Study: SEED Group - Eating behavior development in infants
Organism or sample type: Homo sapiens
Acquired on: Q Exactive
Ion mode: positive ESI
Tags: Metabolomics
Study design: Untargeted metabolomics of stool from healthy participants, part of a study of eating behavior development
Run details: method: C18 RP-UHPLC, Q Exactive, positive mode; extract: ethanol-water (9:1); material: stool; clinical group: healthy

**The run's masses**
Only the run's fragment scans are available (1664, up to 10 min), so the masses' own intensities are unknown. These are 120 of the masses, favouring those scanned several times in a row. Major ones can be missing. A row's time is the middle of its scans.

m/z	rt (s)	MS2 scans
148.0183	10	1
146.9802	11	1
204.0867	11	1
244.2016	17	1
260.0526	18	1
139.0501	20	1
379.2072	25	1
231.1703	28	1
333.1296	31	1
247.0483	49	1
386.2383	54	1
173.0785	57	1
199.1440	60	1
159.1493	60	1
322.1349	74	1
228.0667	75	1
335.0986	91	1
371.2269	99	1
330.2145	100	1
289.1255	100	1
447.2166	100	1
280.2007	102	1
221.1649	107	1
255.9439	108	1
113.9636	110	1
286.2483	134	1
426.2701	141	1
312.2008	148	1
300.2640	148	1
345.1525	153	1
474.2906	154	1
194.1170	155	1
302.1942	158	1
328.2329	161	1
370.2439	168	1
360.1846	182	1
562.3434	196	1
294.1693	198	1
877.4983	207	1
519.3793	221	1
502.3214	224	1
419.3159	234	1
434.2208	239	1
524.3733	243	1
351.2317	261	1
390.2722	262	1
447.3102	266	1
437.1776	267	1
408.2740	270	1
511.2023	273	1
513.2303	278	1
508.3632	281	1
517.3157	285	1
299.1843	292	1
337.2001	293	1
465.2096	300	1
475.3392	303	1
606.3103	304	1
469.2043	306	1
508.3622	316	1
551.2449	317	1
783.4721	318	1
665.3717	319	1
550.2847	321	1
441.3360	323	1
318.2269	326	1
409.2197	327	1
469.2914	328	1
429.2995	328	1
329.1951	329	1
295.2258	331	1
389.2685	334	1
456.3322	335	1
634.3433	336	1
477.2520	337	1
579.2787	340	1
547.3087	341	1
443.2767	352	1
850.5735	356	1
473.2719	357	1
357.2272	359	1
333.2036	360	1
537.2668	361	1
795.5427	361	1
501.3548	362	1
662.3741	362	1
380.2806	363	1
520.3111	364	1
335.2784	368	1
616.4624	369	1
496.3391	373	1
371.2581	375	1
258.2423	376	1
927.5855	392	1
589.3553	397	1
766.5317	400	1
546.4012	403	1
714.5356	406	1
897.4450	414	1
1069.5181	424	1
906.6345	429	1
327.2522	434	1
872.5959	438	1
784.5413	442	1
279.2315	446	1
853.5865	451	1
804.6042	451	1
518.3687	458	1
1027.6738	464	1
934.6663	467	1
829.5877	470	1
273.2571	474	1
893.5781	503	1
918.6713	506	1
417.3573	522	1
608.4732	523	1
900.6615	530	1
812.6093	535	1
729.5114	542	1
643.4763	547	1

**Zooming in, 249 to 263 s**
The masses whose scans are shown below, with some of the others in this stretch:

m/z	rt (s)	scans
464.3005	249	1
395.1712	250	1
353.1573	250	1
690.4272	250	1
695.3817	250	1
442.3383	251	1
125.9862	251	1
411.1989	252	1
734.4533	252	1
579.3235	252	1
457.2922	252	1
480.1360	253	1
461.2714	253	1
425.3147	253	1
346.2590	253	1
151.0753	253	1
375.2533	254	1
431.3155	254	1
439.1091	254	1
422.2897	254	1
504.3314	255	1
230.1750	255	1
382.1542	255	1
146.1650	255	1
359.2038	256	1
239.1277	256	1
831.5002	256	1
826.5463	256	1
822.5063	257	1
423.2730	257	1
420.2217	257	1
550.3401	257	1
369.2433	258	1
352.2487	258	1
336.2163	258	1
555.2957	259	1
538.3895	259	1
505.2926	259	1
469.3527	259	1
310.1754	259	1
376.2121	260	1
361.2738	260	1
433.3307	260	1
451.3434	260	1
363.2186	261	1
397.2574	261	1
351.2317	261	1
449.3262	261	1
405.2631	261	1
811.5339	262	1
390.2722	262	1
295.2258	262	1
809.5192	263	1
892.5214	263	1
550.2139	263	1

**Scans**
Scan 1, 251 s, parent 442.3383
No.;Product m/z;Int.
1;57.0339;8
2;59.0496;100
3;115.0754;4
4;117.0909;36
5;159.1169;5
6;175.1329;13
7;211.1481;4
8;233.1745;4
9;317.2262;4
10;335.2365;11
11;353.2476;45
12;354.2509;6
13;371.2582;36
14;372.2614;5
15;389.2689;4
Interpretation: Ion formula probably C21H48NO8+. Another ion of the same compound would help confirm this.
Peak formulas, by exact mass: 57.0339 C3H5O+; 59.0496 C3H7O+; 117.0909 C6H13O2+; 159.1169 C12H15+; 175.1329 C9H19O3+

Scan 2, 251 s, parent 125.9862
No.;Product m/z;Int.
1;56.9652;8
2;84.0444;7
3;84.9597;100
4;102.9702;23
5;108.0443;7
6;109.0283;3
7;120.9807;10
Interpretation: Reads as calcium adduct ion (CaC3H4NO2+).

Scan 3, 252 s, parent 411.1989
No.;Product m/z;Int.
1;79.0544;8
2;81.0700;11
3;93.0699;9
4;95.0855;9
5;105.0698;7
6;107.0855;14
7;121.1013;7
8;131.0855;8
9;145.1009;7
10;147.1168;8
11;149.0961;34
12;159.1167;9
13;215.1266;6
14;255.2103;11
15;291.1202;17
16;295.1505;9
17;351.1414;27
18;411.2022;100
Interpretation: By mass alone: 159.1167 C12H15+, 149.0961 C10H13O+, 147.1168 C11H15+, 145.1009 C11H13+, 131.0855 C10H11+, 121.1013 C9H13+, 107.0855 C8H11+, 105.0698 C8H9+, 95.0855 C7H11+, 93.0699 C7H9+, 81.0700 C6H9+, 79.0544 C6H7+. No formula scored well. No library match.

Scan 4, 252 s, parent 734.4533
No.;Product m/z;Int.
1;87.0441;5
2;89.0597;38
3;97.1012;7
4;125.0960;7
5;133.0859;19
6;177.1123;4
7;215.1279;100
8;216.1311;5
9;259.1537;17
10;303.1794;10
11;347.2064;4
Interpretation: Likely formula C33H64O16 ([M+NH4]+, ion C33H68NO16+).
Peak formulas, by exact mass: 87.0441 C4H7O2+; 89.0597 C4H9O2+; 97.1012 C7H13+; 125.0960 C8H13O+; 177.1123 C8H17O4+; 215.1279 C11H19O4+; 259.1537 C13H23O5+; 303.1794 C15H27O6+; 347.2064 C17H31O7+

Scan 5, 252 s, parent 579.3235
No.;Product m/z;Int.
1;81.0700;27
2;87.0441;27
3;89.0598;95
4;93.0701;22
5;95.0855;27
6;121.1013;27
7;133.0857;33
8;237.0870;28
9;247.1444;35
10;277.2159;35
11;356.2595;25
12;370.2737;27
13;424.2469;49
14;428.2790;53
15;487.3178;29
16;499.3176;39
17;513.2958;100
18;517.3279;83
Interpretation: By mass alone: 121.1013 C9H13+, 95.0855 C7H11+, 93.0701 C7H9+, 89.0598 C4H9O2+, 87.0441 C4H7O2+, 81.0700 C6H9+. Possible markers: 89.0598 (polyethylene glycol unit). No formula scored well. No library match.

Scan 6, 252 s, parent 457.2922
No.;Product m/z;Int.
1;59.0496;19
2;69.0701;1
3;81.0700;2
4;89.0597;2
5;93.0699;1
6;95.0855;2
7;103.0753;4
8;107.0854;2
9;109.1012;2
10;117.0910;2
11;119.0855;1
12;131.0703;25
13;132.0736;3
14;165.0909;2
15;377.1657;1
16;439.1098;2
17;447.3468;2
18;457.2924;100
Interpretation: Ion formula probably C26H42NaO5+. Another ion of the same compound would help confirm this.
Peak formulas, by exact mass: 59.0496 C3H7O+; 69.0701 C5H9+; 81.0700 C6H9+; 93.0699 C7H9+; 95.0855 C7H11+; 103.0753 C5H11O2+; 107.0854 C8H11+; 109.1012 C8H13+; 117.0910 C6H13O2+; 119.0855 C9H11+; 131.0703 C6H11O3+; 165.0909 C10H13O2+; 457.2924 C26H42NaO5+ precursor

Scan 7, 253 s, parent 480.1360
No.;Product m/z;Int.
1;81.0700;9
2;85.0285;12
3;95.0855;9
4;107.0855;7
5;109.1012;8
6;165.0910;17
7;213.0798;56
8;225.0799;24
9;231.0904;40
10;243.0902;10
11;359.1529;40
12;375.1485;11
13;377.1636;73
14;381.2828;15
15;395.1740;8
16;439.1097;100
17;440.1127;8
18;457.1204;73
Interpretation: By mass alone: 109.1012 C8H13+, 107.0855 C8H11+, 95.0855 C7H11+, 85.0285 C4H5O2+, 81.0700 C6H9+. No formula scored well. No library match.

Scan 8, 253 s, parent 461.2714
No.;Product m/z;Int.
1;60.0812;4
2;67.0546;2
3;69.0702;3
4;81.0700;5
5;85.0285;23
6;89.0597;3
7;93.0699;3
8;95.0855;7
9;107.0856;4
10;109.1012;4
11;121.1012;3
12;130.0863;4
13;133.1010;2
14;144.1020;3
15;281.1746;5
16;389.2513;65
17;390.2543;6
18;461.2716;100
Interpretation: Likely formula C21H42O9 ([M+Na]+, ion C21H42NaO9+). A better scan would help confirm this.
Peak formulas, by exact mass: 81.0700 C6H9+; 85.0285 C4H5O2+; 89.0597 C4H9O2+; 93.0699 C7H9+; 95.0855 C7H11+; 107.0856 C8H11+; 109.1012 C8H13+; 121.1012 C9H13+; 461.2716 C21H42NaO9+ precursor
Chance of each structure for C21H42O9 [M+Na]+: CCCCCCOCCOCCOCCOCCOCCOCCOCCC(=O)O, p=31%; CC(O)COC(C)COC(C)COC(C)COC(C)COC(C)COCCC(=O)O, p=14%; something else, p=55%

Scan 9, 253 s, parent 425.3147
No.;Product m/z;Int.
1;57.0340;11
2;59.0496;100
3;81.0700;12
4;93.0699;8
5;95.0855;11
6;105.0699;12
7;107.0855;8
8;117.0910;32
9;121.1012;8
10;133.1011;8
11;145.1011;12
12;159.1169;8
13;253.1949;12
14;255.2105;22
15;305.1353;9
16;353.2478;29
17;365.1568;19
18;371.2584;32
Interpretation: By mass alone: 159.1169 C12H15+, 145.1011 C11H13+, 121.1012 C9H13+, 117.0910 C6H13O2+, 107.0855 C8H11+, 105.0699 C8H9+, 95.0855 C7H11+, 93.0699 C7H9+, 81.0700 C6H9+, 59.0496 C3H7O+, 57.0340 C3H5O+. No formula scored well. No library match.

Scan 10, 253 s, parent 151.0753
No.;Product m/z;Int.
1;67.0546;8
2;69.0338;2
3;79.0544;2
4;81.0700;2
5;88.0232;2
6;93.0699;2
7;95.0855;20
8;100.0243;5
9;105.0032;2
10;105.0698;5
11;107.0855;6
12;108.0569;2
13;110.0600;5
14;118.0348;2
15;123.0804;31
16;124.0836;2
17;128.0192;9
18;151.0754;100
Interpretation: Ion formula C9H11O2+; adduct and structure open.
Peak formulas, by exact mass: 67.0546 C5H7+; 69.0338 C4H5O+; 79.0544 C6H7+; 81.0700 C6H9+; 93.0699 C7H9+; 95.0855 C7H11+; 105.0698 C8H9+; 107.0855 C8H11+; 123.0804 C8H11O+; 151.0754 C9H11O2+ precursor

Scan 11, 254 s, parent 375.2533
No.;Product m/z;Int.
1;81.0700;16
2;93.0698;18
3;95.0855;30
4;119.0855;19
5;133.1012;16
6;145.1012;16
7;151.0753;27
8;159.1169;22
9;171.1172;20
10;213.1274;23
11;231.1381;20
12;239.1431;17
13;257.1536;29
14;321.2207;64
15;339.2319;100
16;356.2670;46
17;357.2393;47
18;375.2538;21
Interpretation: Ion formula C23H35O4+; adduct and structure open. Class: Steroids and steroid derivatives.
Peak formulas, by exact mass: 81.0700 C6H9+; 93.0698 C7H9+; 95.0855 C7H11+; 119.0855 C9H11+; 145.1012 C11H13+; 151.0753 C9H11O2+; 159.1169 C12H15+; 171.1172 C13H15+; 213.1274 C15H17O+; 231.1381 C15H19O2+; 257.1536 C17H21O2+; 321.2207 C23H29O+; 339.2319 C23H31O2+; 375.2538 C23H35O4+ precursor
Chance of each structure: CC(CC(=O)O)C1CCC2C3C(=O)CC4CC(O)CCC4(C)C3CC(O)C12C as [M+H-H2O]+, p=40%; CC12CCC(O)CC1CCC1C2CC(O)C2(C)C(C3=CC(=O)OC3)CCC12 as [M+H]+, p=7%; Digitoxigenin, CC12CCC(O)CC1CCC1C2CCC2(C)C(C3=CC(=O)OC3)CCC12O as [M+H]+, p=4%; CC12CCC(O)CC1CC(=O)C1C2CC(O)C2(C)C(CCCC(=O)O)CCC12 as [M+H-H2O]+, p=3%; something else, p=46%

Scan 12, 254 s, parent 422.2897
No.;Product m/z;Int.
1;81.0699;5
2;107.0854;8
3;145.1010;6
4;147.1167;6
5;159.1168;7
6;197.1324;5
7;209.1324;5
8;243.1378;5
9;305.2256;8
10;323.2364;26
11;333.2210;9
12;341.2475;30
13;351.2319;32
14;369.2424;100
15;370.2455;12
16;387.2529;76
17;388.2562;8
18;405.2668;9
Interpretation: [M+NH4]+ of C24H36O5; a weak lead is 3a-7,12-diketo-cholanic-acid, CC(CCC(=O)O)C1CCC2C3C(=O)CC4CC(O)CCC4(C)C3CC(=O)C12C or something close to it. Class: Steroids and steroid derivatives.
Peak formulas, by exact mass: 81.0699 C6H9+; 107.0854 C8H11+; 145.1010 C11H13+; 147.1167 C11H15+; 159.1168 C12H15+; 197.1324 C15H17+; 209.1324 C16H17+; 305.2256 C23H29+; 323.2364 C23H31O+; 333.2210 C24H29O+; 341.2475 C23H33O2+; 351.2319 C24H31O2+; 369.2424 C24H33O3+; 387.2529 C24H35O4+
Chance of each structure for C24H36O5 [M+NH4]+: 3a-7,12-diketo-cholanic-acid, CC(CCC(=O)O)C1CCC2C3C(=O)CC4CC(O)CCC4(C)C3CC(=O)C12C, p=45%; something else, p=55%

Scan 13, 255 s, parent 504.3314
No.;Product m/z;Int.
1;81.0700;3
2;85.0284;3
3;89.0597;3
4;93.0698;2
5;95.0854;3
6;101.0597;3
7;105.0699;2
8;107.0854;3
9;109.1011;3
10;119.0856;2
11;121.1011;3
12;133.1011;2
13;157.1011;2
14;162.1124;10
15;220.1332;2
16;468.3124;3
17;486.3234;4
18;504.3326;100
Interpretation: Ion formula probably C29H46NO6+.
Peak formulas, by exact mass: 81.0700 C6H9+; 85.0284 C4H5O2+; 93.0698 C7H9+; 95.0854 C7H11+; 101.0597 C5H9O2+; 105.0699 C8H9+; 107.0854 C8H11+; 109.1011 C8H13+; 119.0856 C9H11+; 121.1011 C9H13+; 157.1011 C12H13+; 162.1124 C7H16NO3+; 220.1332 C13H18NO2+; 468.3124 C29H42NO4+; 486.3234 C29H44NO5+; 504.3326 C29H46NO6+ precursor

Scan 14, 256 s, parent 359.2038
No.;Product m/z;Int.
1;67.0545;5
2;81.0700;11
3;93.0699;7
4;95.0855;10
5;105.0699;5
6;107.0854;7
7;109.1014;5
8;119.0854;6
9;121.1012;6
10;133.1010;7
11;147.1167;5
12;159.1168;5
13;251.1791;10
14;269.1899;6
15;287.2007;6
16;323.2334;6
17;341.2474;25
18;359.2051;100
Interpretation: By mass alone: 159.1168 C12H15+, 147.1167 C11H15+, 121.1012 C9H13+, 119.0854 C9H11+, 109.1014 C8H13+, 107.0854 C8H11+, 105.0699 C8H9+, 95.0855 C7H11+, 93.0699 C7H9+, 81.0700 C6H9+, 67.0545 C5H7+. No formula scored well. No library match.

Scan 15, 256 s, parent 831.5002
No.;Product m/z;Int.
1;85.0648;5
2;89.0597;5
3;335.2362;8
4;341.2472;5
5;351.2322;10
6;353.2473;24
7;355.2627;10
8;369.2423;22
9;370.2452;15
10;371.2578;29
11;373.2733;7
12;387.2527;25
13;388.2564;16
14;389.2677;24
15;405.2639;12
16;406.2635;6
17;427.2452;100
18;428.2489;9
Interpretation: Appears at about the same time as scan 12, and the two masses fit one molecule, C24H36O5, as [M+NH4]+ there and [2M+Na]+ here. That would make the ion C48H72NaO10+.
Peak formulas, by exact mass: 85.0648 C5H9O+; 341.2472 C23H33O2+; 351.2322 C24H31O2+; 353.2473 C24H33O2+; 355.2627 C24H35O2+; 369.2423 C24H33O3+; 371.2578 C24H35O3+; 373.2733 C24H37O3+; 387.2527 C24H35O4+; 388.2564 C22H37NaO4+•; 405.2639 C24H37O5+; 427.2452 C24H36NaO5+

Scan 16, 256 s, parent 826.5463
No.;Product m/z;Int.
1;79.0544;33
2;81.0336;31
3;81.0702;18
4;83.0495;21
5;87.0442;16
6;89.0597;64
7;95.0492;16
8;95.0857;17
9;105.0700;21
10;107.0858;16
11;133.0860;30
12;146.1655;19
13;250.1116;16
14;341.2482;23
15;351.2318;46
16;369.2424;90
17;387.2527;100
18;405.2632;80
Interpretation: Appears at about the same time as scan 12, and the two masses fit one molecule, C24H36O5, as [M+NH4]+ there and [2M+NH4]+ here. [2M+NH4]+ of C24H36O5; a weak lead is 3a-7,12-diketo-cholanic-acid, CC(CCC(=O)O)C1CCC2C3C(=O)CC4CC(O)CCC4(C)C3CC(=O)C12C or something close to it. Class: Steroids and steroid derivatives. Another ion of the same compound would help confirm this.
Peak formulas, by exact mass: 79.0544 C6H7+; 81.0336 C5H5O+; 81.0702 C6H9+; 83.0495 C5H7O+; 87.0442 C4H7O2+; 95.0492 C6H7O+; 95.0857 C7H11+; 105.0700 C8H9+; 107.0858 C8H11+; 341.2482 C23H33O2+; 351.2318 C24H31O2+; 369.2424 C24H33O3+; 387.2527 C24H35O4+; 405.2632 C24H37O5+

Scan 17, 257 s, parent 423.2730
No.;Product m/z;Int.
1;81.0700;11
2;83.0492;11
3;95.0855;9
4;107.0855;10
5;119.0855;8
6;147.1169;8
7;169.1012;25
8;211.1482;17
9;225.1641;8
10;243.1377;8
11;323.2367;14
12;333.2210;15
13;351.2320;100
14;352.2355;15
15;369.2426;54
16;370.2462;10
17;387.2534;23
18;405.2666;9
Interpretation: Likely formula C24H38O6 ([M+H]+, ion C24H39O6+). Class: Steroids and steroid derivatives.
Peak formulas, by exact mass: 81.0700 C6H9+; 83.0492 C5H7O+; 95.0855 C7H11+; 107.0855 C8H11+; 119.0855 C9H11+; 147.1169 C11H15+; 169.1012 C13H13+; 211.1482 C16H19+; 225.1641 C17H21+; 323.2367 C23H31O+; 333.2210 C24H29O+; 351.2320 C24H31O2+; 369.2426 C24H33O3+; 387.2534 C24H35O4+
Chance of each structure for C24H38O6 [M+H]+: CC(CCC(=O)O)C1CCC2C3C(O)CC4CC(O)CCC4(C)C3C(=O)C(O)C12C, p=23%; CC(CCC(=O)O)C1CCC2C3C(=O)C(O)C4CC(O)CCC4(C)C3CC(O)C12C, p=14%; CC(CCC(=O)O)C1CCC2C3C(O)CC4CC(O)CCC4(C)C3(O)CC(=O)C12C, p=4%; something else, p=59%

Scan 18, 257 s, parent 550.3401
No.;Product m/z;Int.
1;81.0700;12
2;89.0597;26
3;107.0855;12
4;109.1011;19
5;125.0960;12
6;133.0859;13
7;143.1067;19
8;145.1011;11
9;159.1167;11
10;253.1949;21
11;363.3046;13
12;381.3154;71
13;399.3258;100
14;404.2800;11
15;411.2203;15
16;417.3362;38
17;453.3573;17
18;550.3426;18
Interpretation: Likely formula C27H48O8S ([M+NH4]+, ion C27H52NO8S+).

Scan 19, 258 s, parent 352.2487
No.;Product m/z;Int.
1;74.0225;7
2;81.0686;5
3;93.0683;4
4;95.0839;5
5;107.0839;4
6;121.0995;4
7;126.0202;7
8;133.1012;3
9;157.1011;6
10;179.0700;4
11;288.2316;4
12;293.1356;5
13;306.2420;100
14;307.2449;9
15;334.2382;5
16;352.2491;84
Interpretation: Likely formula C20H33NO4 ([M+H]+, ion C20H34NO4+).
Peak formulas, by exact mass: 157.1011 C12H13+; 179.0700 C10H11O3+; 288.2316 C19H30NO+; 306.2420 C19H32NO2+; 334.2382 C20H32NO3+; 352.2491 C20H34NO4+ precursor

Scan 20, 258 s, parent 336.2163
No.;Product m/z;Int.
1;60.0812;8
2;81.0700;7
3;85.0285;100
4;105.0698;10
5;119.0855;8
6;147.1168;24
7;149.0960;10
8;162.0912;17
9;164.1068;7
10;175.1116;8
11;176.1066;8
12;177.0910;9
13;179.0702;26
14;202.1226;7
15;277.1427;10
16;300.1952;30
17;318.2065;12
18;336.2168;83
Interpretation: A weak lead: CAR 12:4, C19H29NO4, [M+H]+.
Peak formulas, by exact mass: 60.0812 C3H10N+; 81.0700 C6H9+; 85.0285 C4H5O2+; 105.0698 C8H9+; 119.0855 C9H11+; 147.1168 C11H15+; 149.0960 C10H13O+; 162.0912 C10H12NO+; 164.1068 C10H14NO+; 175.1116 C12H15O+; 176.1066 C11H14NO+; 177.0910 C11H13O2+; 179.0702 C10H11O3+; 202.1226 C13H16NO+; 277.1427 C16H21O4+; 300.1952 C19H26NO2+; 318.2065 C19H28NO3+; 336.2168 C19H30NO4+ precursor

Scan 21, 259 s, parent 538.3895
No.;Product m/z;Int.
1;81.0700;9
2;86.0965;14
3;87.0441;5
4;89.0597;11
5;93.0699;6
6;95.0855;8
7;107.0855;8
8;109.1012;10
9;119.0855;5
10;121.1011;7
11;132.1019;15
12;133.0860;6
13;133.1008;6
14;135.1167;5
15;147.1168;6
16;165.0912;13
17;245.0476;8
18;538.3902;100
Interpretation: By mass alone: 147.1168 C11H15+, 135.1167 C10H15+, 132.1019 C6H14NO2+, 121.1011 C9H13+, 119.0855 C9H11+, 109.1012 C8H13+, 107.0855 C8H11+, 95.0855 C7H11+, 93.0699 C7H9+, 89.0597 C4H9O2+, 87.0441 C4H7O2+, 86.0965 C5H12N+, 81.0700 C6H9+. Possible markers: 89.0597 (polyethylene glycol unit), 86.0965 (leucine or isoleucine immonium). No formula scored well. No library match.

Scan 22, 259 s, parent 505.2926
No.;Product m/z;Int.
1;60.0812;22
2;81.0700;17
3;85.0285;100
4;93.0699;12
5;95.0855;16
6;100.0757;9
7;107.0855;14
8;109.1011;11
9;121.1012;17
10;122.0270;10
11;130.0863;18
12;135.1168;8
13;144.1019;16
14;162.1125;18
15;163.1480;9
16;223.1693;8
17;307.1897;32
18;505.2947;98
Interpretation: By mass alone: 163.1480 C12H19+, 162.1125 C7H16NO3+, 144.1019 C7H14NO2+, 135.1168 C10H15+, 130.0863 C6H12NO2+, 121.1012 C9H13+, 109.1011 C8H13+, 107.0855 C8H11+, 100.0757 C5H10NO+, 95.0855 C7H11+, 93.0699 C7H9+, 85.0285 C4H5O2+, 81.0700 C6H9+, 60.0812 C3H10N+. Possible markers: 85.0285 (the acylcarnitine marker). Formula candidates: C24H45N2O7S+, score 0.09. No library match.

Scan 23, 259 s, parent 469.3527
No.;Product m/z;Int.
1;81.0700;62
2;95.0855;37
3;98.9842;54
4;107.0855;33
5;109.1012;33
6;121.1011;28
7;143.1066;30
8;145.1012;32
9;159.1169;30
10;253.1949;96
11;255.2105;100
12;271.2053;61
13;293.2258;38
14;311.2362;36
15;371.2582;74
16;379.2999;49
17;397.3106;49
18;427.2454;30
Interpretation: Likely formula C27H48O6 ([M+H]+, ion C27H49O6+). A better scan would help confirm this.
Peak formulas, by exact mass: 81.0700 C6H9+; 95.0855 C7H11+; 107.0855 C8H11+; 109.1012 C8H13+; 121.1011 C9H13+; 143.1066 C8H15O2+; 145.1012 C11H13+; 159.1169 C12H15+; 253.1949 C19H25+; 255.2105 C19H27+; 371.2582 C24H35O3+; 379.2999 C27H39O+; 397.3106 C27H41O2+

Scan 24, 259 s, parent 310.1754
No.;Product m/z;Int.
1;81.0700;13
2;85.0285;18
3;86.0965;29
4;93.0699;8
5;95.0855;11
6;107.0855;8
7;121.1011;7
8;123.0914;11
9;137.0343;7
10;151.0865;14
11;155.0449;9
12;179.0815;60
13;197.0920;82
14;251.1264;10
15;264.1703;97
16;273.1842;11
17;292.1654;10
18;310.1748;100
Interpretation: Likely formula C15H23N3O4 ([M+H]+, ion C15H24N3O4+). Class: Carboxylic acids and derivatives.
Peak formulas, by exact mass: 81.0700 C6H9+; 85.0285 C4H5O2+; 86.0965 C5H12N+; 93.0699 C7H9+; 95.0855 C7H11+; 107.0855 C8H11+; 121.1011 C9H13+; 123.0914 C7H11N2+; 137.0343 C6H5N2O2+; 151.0865 C8H11N2O+; 155.0449 C6H7N2O3+; 179.0815 C9H11N2O2+; 197.0920 C9H13N2O3+; 251.1264 C12H17N3O3+•; 264.1703 C14H22N3O2+; 292.1654 C15H22N3O3+; 310.1748 C15H24N3O4+ precursor

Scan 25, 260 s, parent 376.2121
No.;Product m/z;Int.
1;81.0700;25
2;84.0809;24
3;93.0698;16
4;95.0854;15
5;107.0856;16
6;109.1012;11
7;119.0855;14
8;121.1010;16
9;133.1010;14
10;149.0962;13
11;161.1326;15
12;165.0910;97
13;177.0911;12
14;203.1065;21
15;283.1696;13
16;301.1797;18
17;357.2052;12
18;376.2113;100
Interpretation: C21H30NO5+ fits the precursor's mass; [M+H]+ of C21H29NO5. Structure not assigned.
Peak formulas, by exact mass: 81.0700 C6H9+; 84.0809 C5H10N+; 93.0698 C7H9+; 95.0854 C7H11+; 107.0856 C8H11+; 109.1012 C8H13+; 119.0855 C9H11+; 121.1010 C9H13+; 149.0962 C10H13O+; 161.1326 C12H17+; 165.0910 C10H13O2+; 177.0911 C11H13O2+; 203.1065 C13H15O2+; 283.1696 C19H23O2+; 301.1797 C19H25O3+; 376.2113 C21H30NO5+ precursor

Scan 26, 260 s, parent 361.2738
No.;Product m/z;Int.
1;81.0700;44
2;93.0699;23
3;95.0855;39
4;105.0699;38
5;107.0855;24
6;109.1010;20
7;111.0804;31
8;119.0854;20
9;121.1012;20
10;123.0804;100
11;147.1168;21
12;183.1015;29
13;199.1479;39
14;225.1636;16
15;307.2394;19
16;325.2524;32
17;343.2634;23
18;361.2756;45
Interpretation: Mass differences fit H2O to 343.2634, 2 H2O to 325.2524. By mass alone: 147.1168 C11H15+, 123.0804 C8H11O+, 121.1012 C9H13+, 119.0854 C9H11+, 111.0804 C7H11O+, 109.1010 C8H13+, 107.0855 C8H11+, 105.0699 C8H9+, 95.0855 C7H11+, 93.0699 C7H9+, 81.0700 C6H9+. No formula scored well. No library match.

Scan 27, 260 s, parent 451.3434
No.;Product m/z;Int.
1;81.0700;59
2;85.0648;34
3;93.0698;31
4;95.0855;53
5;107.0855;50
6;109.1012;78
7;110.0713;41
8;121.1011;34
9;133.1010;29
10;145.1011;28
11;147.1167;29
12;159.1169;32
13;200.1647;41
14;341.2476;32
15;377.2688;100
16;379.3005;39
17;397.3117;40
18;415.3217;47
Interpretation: Ion formula C27H47O5+; adduct and structure open. Class: Steroids and steroid derivatives.
Peak formulas, by exact mass: 81.0700 C6H9+; 85.0648 C5H9O+; 93.0698 C7H9+; 95.0855 C7H11+; 107.0855 C8H11+; 109.1012 C8H13+; 121.1011 C9H13+; 145.1011 C11H13+; 147.1167 C11H15+; 159.1169 C12H15+; 377.2688 C23H37O4+; 379.3005 C27H39O+; 397.3117 C27H41O2+; 415.3217 C27H43O3+

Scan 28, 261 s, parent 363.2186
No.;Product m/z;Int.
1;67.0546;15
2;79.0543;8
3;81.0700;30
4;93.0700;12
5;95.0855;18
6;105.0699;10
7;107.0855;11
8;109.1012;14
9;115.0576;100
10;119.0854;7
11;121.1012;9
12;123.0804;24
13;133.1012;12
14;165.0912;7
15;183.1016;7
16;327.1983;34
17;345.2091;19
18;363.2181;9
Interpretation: Ion formula probably C21H31O5+.

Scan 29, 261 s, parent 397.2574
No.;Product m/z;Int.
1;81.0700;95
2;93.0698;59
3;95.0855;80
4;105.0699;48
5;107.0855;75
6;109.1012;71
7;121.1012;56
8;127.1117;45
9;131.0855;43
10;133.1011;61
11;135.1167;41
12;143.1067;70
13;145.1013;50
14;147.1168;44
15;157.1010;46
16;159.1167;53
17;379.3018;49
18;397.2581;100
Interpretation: Ion formula probably C22H37O6+. Another ion of the same compound would help confirm this.
Peak formulas, by exact mass: 81.0700 C6H9+; 93.0698 C7H9+; 95.0855 C7H11+; 105.0699 C8H9+; 107.0855 C8H11+; 109.1012 C8H13+; 121.1012 C9H13+; 127.1117 C8H15O+; 131.0855 C10H11+; 135.1167 C10H15+; 143.1067 C8H15O2+; 145.1013 C11H13+; 147.1168 C11H15+; 157.1010 C12H13+; 159.1167 C12H15+; 397.2581 C22H37O6+ precursor

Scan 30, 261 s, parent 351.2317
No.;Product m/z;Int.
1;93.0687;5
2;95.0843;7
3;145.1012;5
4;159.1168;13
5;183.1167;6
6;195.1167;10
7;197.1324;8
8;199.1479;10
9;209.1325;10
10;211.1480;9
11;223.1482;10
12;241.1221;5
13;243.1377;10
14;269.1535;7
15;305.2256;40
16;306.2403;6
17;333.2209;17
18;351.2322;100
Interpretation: Ion formula C24H31O2+; adduct and structure open. Class: Steroids and steroid derivatives. Possibly formed in the source.
Peak formulas, by exact mass: 145.1012 C11H13+; 159.1168 C12H15+; 183.1167 C14H15+; 195.1167 C15H15+; 197.1324 C15H17+; 199.1479 C15H19+; 209.1325 C16H17+; 211.1480 C16H19+; 223.1482 C17H19+; 241.1221 C16H17O2+; 243.1377 C16H19O2+; 269.1535 C18H21O2+; 305.2256 C23H29+; 333.2209 C24H29O+; 351.2322 C24H31O2+ precursor

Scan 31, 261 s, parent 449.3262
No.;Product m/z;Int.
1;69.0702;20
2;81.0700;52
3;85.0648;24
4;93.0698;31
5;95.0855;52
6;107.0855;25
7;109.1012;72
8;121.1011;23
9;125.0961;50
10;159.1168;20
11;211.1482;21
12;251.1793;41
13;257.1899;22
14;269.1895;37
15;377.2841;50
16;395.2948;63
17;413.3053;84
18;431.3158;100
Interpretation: Ion formula C27H45O5+; adduct and structure open. Class: Steroids and steroid derivatives.
Peak formulas, by exact mass: 69.0702 C5H9+; 81.0700 C6H9+; 85.0648 C5H9O+; 93.0698 C7H9+; 95.0855 C7H11+; 107.0855 C8H11+; 109.1012 C8H13+; 121.1011 C9H13+; 125.0961 C8H13O+; 159.1168 C12H15+; 211.1482 C16H19+; 257.1899 C18H25O+; 377.2841 C27H37O+; 395.2948 C27H39O2+; 413.3053 C27H41O3+; 431.3158 C27H43O4+

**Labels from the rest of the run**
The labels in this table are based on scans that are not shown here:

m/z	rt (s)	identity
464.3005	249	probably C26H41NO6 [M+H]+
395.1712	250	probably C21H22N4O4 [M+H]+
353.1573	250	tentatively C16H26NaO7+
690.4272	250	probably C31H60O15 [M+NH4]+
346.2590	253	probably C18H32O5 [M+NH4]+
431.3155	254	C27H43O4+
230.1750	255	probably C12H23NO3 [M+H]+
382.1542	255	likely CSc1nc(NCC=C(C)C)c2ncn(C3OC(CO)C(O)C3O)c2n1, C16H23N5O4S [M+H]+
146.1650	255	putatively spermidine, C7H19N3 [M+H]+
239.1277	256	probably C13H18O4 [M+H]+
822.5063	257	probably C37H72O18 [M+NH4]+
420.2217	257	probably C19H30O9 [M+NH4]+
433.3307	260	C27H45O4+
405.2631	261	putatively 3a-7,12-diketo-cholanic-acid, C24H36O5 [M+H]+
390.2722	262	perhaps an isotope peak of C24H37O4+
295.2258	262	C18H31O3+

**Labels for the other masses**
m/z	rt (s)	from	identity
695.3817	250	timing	probably [M+Na]+ of the molecule that gives 690.4272 (C31H60O15)
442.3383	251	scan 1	tentatively C21H48NO8+
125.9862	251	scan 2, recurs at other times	probably a calcium adduct ion (perhaps background, or a peak's tail)
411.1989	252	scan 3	unlabelled
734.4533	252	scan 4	probably C33H64O16 [M+NH4]+
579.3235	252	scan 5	unlabelled
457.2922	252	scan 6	tentatively C26H42NaO5+
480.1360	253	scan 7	unlabelled
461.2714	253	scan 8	probably C21H42O9 [M+Na]+
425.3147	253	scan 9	unlabelled
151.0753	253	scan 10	C9H11O2+
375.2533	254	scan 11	C23H35O4+
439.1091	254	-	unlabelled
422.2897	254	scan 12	tentatively 3a-7,12-diketo-cholanic-acid or an isomer, C24H36O5 [M+NH4]+
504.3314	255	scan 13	tentatively C29H46NO6+
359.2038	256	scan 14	unlabelled
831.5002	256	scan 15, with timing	probably [2M+Na]+ of the molecule that gives 422.2897 (tentatively 3a-7,12-diketo-cholanic-acid or an isomer)
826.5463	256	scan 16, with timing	probably [2M+NH4]+ of the molecule that gives 422.2897 (tentatively 3a-7,12-diketo-cholanic-acid or an isomer)
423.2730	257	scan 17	probably C24H38O6 [M+H]+
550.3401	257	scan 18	probably C27H48O8S [M+NH4]+
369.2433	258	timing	probably [M+H-2H2O]+ of the molecule that gives 405.2631 (putatively 3a-7,12-diketo-cholanic-acid)
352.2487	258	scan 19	probably C20H33NO4 [M+H]+
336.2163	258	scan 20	tentatively CAR 12:4, C19H29NO4 [M+H]+
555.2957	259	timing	probably [M+Na]+ of the molecule that gives 550.3401 (C27H48O8S)
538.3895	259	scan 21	unlabelled
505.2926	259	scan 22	unlabelled
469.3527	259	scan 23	probably C27H48O6 [M+H]+
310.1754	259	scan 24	probably C15H23N3O4 [M+H]+
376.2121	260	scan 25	probably C21H29NO5 [M+H]+
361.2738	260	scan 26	unlabelled
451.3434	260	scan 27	C27H47O5+
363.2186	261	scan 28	tentatively C21H31O5+
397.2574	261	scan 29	tentatively C22H37O6+
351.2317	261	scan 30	C24H31O2+
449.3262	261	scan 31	C27H45O5+
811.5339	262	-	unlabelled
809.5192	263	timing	probably [2M+H]+ of the molecule that gives 405.2631 (putatively 3a-7,12-diketo-cholanic-acid)
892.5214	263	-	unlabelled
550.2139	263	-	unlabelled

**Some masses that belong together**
- At 250 s, 2 masses probably come from one molecule, C31H60O15: 690.4272 [M+NH4]+ and 695.3817 [M+Na]+.
- At 254 s, 3 masses probably come from one molecule, tentatively 3a-7,12-diketo-cholanic-acid or an isomer (C24H36O5): 422.2897 [M+NH4]+, 831.5002 [2M+Na]+ and 826.5463 [2M+NH4]+.
- At 257 s, 2 masses probably come from one molecule, C27H48O8S: 550.3401 [M+NH4]+ and 555.2957 [M+Na]+.
- At 261 s, 3 masses probably come from one molecule, putatively 3a-7,12-diketo-cholanic-acid (C24H36O5): 405.2631 [M+H]+, 369.2433 [M+H-2H2O]+ and 809.5192 [2M+H]+.